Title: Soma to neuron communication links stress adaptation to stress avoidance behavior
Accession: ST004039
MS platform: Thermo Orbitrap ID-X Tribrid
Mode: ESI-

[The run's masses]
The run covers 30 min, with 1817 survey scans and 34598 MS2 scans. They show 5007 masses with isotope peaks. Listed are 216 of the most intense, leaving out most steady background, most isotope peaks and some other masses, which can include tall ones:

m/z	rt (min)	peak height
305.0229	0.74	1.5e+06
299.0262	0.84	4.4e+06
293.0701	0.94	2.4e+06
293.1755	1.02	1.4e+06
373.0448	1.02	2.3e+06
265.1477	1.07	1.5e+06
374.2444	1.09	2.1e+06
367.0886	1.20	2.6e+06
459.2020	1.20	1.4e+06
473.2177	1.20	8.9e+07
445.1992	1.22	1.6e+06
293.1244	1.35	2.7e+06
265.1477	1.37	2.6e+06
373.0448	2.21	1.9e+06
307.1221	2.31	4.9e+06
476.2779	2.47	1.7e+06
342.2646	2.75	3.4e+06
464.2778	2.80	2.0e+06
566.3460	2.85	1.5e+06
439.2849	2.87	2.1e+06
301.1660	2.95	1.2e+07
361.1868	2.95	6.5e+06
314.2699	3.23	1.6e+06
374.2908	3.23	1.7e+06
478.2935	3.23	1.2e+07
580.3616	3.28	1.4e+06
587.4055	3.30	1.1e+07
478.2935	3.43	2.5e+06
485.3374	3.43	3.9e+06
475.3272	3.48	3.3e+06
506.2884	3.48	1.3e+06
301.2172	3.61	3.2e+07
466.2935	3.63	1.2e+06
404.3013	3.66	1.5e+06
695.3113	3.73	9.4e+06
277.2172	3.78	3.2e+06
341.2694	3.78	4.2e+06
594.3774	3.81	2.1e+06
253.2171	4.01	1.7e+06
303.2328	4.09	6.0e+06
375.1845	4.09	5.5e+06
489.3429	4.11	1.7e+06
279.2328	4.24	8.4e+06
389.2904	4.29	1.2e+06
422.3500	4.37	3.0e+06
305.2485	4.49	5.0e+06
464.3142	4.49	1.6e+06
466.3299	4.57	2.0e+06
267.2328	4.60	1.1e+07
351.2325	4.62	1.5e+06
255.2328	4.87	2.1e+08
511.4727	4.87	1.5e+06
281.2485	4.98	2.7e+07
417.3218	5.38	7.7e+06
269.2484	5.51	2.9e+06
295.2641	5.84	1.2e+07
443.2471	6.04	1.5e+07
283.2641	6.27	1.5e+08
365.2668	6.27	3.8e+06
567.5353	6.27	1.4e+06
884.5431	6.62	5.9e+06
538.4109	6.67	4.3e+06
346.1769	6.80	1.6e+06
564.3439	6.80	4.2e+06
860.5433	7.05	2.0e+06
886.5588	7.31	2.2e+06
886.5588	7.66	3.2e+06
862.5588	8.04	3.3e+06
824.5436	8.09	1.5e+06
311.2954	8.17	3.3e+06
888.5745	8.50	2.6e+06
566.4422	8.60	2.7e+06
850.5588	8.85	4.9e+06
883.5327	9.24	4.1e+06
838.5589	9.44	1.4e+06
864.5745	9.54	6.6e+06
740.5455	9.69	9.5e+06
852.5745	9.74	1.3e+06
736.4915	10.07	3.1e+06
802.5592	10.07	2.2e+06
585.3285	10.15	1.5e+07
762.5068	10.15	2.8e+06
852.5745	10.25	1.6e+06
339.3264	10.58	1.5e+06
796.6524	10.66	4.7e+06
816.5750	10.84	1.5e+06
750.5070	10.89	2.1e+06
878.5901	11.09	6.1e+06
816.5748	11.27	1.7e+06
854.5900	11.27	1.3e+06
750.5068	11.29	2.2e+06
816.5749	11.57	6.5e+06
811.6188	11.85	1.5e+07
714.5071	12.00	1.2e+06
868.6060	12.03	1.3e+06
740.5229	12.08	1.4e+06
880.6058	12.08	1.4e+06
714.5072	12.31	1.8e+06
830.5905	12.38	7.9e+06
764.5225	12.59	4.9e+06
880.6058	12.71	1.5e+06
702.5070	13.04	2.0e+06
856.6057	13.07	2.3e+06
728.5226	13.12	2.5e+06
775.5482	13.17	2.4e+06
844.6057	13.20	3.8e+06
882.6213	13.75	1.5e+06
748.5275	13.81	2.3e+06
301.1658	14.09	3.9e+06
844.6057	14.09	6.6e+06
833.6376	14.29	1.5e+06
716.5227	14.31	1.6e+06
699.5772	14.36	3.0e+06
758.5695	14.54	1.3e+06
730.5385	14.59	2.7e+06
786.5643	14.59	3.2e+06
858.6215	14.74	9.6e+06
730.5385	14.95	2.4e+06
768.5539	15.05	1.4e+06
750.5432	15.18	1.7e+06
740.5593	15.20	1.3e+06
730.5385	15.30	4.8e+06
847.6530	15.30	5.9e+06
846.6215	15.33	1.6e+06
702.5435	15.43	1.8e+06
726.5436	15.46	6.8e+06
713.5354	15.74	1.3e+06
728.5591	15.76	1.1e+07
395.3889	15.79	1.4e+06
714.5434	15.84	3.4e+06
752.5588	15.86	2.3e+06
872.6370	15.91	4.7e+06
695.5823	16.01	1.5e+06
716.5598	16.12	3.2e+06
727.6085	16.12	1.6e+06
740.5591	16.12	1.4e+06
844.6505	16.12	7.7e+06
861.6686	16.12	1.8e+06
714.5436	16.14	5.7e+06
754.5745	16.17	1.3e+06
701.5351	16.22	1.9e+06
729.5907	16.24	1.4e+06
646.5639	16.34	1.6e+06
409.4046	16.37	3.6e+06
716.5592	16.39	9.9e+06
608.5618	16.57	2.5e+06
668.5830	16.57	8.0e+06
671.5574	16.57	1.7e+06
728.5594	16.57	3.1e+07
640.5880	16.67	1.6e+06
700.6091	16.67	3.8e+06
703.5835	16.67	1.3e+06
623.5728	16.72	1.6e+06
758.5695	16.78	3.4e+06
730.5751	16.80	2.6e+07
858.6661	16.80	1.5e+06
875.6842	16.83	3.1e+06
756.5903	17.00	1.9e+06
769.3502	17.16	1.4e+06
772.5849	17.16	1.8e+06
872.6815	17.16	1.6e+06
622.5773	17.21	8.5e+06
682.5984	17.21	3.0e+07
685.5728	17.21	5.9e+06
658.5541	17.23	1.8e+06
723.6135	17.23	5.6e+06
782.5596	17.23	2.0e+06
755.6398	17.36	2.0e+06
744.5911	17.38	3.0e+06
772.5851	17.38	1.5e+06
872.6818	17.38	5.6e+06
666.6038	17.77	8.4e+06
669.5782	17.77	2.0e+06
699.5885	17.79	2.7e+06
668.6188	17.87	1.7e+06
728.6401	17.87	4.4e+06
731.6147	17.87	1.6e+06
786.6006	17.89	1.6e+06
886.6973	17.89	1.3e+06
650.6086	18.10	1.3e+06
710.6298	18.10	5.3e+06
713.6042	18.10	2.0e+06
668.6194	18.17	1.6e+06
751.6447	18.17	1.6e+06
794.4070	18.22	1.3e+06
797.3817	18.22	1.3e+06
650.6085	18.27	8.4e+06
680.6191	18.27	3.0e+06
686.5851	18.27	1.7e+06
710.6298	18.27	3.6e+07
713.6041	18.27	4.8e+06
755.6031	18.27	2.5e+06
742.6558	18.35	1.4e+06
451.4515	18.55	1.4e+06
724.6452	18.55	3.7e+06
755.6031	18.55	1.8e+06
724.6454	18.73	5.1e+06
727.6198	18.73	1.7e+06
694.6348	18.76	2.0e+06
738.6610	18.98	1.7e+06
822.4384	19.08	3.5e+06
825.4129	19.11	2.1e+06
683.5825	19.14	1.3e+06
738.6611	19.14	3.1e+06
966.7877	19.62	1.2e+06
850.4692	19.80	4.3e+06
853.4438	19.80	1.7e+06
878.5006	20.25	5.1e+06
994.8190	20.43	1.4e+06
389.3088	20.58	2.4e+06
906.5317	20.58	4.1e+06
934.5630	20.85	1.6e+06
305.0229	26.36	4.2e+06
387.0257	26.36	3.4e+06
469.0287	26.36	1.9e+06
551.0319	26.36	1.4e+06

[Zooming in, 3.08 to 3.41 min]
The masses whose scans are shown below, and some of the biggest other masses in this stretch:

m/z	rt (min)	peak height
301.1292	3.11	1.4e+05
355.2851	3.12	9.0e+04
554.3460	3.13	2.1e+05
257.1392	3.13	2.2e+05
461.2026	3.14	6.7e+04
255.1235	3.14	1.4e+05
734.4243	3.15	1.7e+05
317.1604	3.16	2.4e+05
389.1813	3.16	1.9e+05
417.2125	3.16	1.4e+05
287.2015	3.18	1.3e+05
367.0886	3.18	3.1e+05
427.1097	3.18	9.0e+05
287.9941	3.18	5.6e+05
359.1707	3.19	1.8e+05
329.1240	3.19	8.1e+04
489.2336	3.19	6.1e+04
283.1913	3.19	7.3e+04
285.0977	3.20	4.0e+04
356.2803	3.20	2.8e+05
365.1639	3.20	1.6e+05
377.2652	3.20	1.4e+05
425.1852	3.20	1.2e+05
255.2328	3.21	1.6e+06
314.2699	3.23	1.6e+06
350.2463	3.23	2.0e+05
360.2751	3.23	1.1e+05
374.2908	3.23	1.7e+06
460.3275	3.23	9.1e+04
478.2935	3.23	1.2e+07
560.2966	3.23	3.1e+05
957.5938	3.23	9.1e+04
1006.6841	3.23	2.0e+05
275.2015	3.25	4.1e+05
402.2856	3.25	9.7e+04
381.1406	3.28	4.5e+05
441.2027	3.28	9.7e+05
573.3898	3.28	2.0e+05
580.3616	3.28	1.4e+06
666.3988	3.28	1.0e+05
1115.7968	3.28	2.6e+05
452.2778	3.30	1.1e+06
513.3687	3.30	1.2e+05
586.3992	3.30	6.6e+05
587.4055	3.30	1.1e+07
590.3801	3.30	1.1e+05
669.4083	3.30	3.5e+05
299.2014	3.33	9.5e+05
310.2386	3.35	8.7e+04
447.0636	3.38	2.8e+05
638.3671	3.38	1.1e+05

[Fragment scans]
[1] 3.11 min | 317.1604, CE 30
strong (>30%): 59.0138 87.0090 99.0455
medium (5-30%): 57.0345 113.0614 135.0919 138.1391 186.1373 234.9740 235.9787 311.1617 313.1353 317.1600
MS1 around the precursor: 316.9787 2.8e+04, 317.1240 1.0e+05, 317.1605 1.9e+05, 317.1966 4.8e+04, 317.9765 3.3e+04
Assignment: Ion formula C15H25O7-; adduct and structure open. (p = 0.92).
Peak assignments:
  317.1600: C15H25O7- (precursor)
  113.0614: C6H9O2-
  99.0455: C5H7O2-
  87.0090: C3H3O3-
  59.0138: C2H3O2-
  57.0345: C3H5O-

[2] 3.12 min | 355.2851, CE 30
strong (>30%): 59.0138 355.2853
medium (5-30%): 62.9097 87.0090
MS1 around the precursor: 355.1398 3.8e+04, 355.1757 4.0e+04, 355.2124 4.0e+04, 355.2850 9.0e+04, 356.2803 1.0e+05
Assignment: Ion formula C21H39O4-; adduct and structure open. (p = 0.95).
Peak assignments:
  355.2853: C21H39O4- (precursor)
  87.0090: C3H3O3-
  59.0138: C2H3O2-

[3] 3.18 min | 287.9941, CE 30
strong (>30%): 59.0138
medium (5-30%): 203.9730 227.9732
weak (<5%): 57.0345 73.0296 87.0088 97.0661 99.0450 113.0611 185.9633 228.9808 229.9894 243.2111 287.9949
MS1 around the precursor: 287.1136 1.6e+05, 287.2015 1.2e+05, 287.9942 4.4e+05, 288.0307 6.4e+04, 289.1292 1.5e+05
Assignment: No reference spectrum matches. Candidate ion formulas, none certain: C8H8N3O5P2-, score 0.60; C6H11NO8PS-, score 0.38. The first would be C8H9N3O5P2 as [M-H]-. Under C8H8N3O5P2-: fragment formulas: 227.9732 C6H4N3O3P2-, 203.9730 C4H4N3O3P2-, 59.0138 C2H3O2-. Neutral losses: C2H4O2 to 227.9732.

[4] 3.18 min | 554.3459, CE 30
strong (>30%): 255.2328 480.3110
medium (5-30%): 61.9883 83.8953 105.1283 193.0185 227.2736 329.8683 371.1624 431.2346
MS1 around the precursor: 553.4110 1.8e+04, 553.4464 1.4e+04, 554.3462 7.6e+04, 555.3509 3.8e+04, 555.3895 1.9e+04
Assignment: Ion formula probably C26H53NO9P-. (p = 0.70).
Peak assignments:
  255.2328: C16H31O2-
  227.2736: C16H35-

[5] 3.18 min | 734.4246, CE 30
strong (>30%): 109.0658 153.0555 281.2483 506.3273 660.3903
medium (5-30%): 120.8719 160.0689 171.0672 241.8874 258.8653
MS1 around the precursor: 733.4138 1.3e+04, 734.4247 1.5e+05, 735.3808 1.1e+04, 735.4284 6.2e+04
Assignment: Ion formula C36H65NO12P-; adduct and structure open. (p = 0.97). Likely class: Glycerophospholipids.
Peak assignments:
  281.2483: C18H33O2-
  171.0672: C8H11O4-
  153.0555: C8H9O3-
  109.0658: C7H9O-

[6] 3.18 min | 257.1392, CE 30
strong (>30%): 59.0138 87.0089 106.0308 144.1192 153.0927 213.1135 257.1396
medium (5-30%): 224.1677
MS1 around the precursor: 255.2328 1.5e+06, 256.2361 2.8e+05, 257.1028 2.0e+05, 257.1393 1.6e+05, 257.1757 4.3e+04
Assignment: Ion formula probably C13H21O5-. (p = 0.62) The spectrum may be mixed.
Peak assignments:
  257.1396: C13H21O5- (precursor)
  213.1135: C11H17O4-
  153.0927: C9H13O2-
  87.0089: C3H3O3-
  59.0138: C2H3O2-

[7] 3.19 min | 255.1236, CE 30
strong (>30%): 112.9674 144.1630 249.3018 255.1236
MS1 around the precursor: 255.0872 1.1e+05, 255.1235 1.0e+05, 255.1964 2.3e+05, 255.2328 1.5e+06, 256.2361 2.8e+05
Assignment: Ion formula C13H19O5-; adduct and structure open. A better scan would help confirm this. The spectrum may be mixed.

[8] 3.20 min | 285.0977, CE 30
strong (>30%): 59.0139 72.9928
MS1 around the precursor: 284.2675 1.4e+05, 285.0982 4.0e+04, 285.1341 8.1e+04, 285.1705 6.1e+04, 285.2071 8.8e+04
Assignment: Ion formula probably C13H17O7-. A better scan would help confirm this. (p = 0.89) The spectrum may be mixed.
Peak assignments:
  72.9928: C2HO3-
  59.0139: C2H3O2-

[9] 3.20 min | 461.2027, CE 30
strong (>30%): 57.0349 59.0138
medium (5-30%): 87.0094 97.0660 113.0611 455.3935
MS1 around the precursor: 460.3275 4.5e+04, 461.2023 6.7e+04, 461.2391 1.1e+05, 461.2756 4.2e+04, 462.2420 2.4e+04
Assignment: Ion formula C21H33O11-; adduct and structure open. (p = 0.99).
Peak assignments:
  113.0611: C6H9O2-
  97.0660: C6H9O-
  87.0094: C3H3O3-
  59.0138: C2H3O2-
  57.0349: C3H5O-

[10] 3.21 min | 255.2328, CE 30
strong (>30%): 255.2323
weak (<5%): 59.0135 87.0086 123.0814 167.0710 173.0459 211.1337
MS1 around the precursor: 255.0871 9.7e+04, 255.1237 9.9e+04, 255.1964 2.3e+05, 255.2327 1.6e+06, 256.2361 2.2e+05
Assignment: Ion C16H31O2-, likely [M-H]- of C16H32O2; structure open.

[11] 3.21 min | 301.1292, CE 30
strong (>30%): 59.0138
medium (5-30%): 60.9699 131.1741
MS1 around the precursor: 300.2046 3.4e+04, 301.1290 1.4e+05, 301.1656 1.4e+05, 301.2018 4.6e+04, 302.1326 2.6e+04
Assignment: Ion formula C14H21O7-; adduct and structure open. A better scan would help confirm this. (p = 0.96) The spectrum may be mixed.
Peak assignments:
  59.0138: C2H3O2-

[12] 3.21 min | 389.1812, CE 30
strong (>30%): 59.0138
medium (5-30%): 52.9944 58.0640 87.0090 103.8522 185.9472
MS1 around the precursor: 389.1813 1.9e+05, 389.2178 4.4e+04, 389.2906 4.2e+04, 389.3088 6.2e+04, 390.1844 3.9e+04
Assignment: Ion formula probably C18H29O9-. (p = 0.80) The spectrum may be mixed.
Peak assignments:
  87.0090: C3H3O3-
  59.0138: C2H3O2-

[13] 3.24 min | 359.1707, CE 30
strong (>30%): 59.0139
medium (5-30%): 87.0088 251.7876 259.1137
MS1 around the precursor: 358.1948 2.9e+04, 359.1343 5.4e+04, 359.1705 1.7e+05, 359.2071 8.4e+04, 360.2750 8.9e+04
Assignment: Ion formula probably C17H27O8-. (p = 0.64).
Peak assignments:
  87.0088: C3H3O3-
  59.0139: C2H3O2-

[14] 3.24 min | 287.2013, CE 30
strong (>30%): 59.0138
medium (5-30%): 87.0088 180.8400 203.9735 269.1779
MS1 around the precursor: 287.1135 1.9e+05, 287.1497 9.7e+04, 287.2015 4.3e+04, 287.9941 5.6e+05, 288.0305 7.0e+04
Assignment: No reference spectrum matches. Candidate ion formulas, none certain: C19H27O2-, score 0.35. The spectrum may be mixed.

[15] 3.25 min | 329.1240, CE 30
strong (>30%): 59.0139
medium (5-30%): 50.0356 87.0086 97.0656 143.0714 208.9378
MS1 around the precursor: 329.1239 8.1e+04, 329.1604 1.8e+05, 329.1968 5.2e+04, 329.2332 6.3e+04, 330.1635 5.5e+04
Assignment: Ion formula probably C15H21O8-. A better scan would help confirm this. (p = 0.83) The spectrum may be mixed.
Peak assignments:
  143.0714: C7H11O3-
  97.0656: C6H9O-
  87.0086: C3H3O3-
  59.0139: C2H3O2-

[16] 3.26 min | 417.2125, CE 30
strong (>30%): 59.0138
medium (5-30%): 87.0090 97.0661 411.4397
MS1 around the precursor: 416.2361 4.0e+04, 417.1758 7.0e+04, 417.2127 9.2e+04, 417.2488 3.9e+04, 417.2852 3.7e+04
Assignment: Ion formula probably C20H33O9-. (p = 0.64) The spectrum may be mixed.
Peak assignments:
  97.0661: C6H9O-
  87.0090: C3H3O3-
  59.0138: C2H3O2-

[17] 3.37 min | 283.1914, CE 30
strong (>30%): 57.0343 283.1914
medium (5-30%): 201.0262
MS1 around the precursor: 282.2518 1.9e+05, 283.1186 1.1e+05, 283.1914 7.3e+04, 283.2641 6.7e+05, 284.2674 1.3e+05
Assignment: Ion formula C16H27O4-; adduct and structure open. A better scan would help confirm this. (p = 0.94) The spectrum may be mixed.
Peak assignments:
  283.1914: C16H27O4- (precursor)
  57.0343: C3H5O-

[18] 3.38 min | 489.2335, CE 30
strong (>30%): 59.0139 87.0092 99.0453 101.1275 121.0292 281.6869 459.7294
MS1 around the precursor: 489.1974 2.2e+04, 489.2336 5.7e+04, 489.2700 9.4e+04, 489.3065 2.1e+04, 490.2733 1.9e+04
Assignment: Ion formula probably C23H37O11-. A better scan would help confirm this. (p = 0.74) The spectrum may be mixed.
Peak assignments:
  121.0292: C7H5O2-
  99.0453: C5H7O2-
  87.0092: C3H3O3-
  59.0139: C2H3O2-

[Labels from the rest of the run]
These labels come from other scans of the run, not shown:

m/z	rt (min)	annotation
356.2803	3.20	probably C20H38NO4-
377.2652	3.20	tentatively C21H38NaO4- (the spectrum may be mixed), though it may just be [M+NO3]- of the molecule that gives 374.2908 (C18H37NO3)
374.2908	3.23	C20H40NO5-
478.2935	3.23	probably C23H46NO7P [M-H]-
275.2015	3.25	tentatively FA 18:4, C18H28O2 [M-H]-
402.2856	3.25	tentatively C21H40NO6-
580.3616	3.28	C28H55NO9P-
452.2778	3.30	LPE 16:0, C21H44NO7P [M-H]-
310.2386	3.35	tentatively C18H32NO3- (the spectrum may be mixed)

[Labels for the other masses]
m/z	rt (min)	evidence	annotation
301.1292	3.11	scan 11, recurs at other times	probably C14H21O7- (the spectrum may be mixed) (perhaps background, or a peak's tail)
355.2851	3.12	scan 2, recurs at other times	C21H39O4- (perhaps background, or a peak's tail)
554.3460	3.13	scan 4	tentatively C26H53NO9P-
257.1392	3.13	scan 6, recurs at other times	tentatively C13H21O5- (the spectrum may be mixed) (perhaps background, or a peak's tail)
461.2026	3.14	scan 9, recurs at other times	C21H33O11- (perhaps background, or a peak's tail)
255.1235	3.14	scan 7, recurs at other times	probably C13H19O5- (the spectrum may be mixed) (perhaps background, or a peak's tail)
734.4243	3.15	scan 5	C36H65NO12P-
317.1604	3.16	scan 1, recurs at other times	C15H25O7- (perhaps background, or a peak's tail)
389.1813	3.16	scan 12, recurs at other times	tentatively C18H29O9- (the spectrum may be mixed) (perhaps background, or a peak's tail)
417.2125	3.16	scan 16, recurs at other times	tentatively C20H33O9- (the spectrum may be mixed) (perhaps background, or a peak's tail)
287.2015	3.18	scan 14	no label
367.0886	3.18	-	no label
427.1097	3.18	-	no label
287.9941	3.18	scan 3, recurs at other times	no label (perhaps background, or a peak's tail)
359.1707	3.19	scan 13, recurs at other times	tentatively C17H27O8- (perhaps background, or a peak's tail)
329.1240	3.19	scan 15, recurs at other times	tentatively C15H21O8- (the spectrum may be mixed) (perhaps background, or a peak's tail)
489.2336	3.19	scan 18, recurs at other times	tentatively C23H37O11- (the spectrum may be mixed) (perhaps background, or a peak's tail)
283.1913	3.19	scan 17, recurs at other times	probably C16H27O4- (the spectrum may be mixed) (perhaps background, or a peak's tail)
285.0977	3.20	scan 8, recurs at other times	tentatively C13H17O7- (the spectrum may be mixed) (perhaps background, or a peak's tail)
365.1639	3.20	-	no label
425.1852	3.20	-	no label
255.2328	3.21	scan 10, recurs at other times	probably C16H32O2 [M-H]- (perhaps background, or a peak's tail)
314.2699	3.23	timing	probably [M-H]- of the molecule that gives 374.2908 (C18H37NO3)
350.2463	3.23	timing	probably [M+Cl]- of the molecule that gives 374.2908 (C18H37NO3)
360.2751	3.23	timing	probably [M+HCOO]- of the molecule that gives 374.2908 (C18H37NO3)
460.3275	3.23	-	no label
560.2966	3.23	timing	probably [M-H+CH3COONa]- of the molecule that gives 478.2935 (C23H46NO7P)
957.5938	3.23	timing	probably [2M-H]- of the molecule that gives 478.2935 (C23H46NO7P)
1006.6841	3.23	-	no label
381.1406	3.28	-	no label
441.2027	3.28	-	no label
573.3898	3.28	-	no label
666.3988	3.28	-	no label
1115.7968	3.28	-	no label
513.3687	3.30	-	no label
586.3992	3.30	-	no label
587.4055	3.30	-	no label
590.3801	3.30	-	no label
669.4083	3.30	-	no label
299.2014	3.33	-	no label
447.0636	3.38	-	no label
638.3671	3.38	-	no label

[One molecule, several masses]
- At 3.23 min, 3 masses probably come from one molecule, C23H46NO7P: 478.2935 [M-H]-, 560.2966 [M-H+CH3COONa]- and 957.5938 [2M-H]-.
- At 3.23 min, 4 masses probably come from one molecule, C18H37NO3: 374.2908 [M+CH3COO]-, 314.2699 [M-H]-, 360.2751 [M+HCOO]- and 350.2463 [M+Cl]-.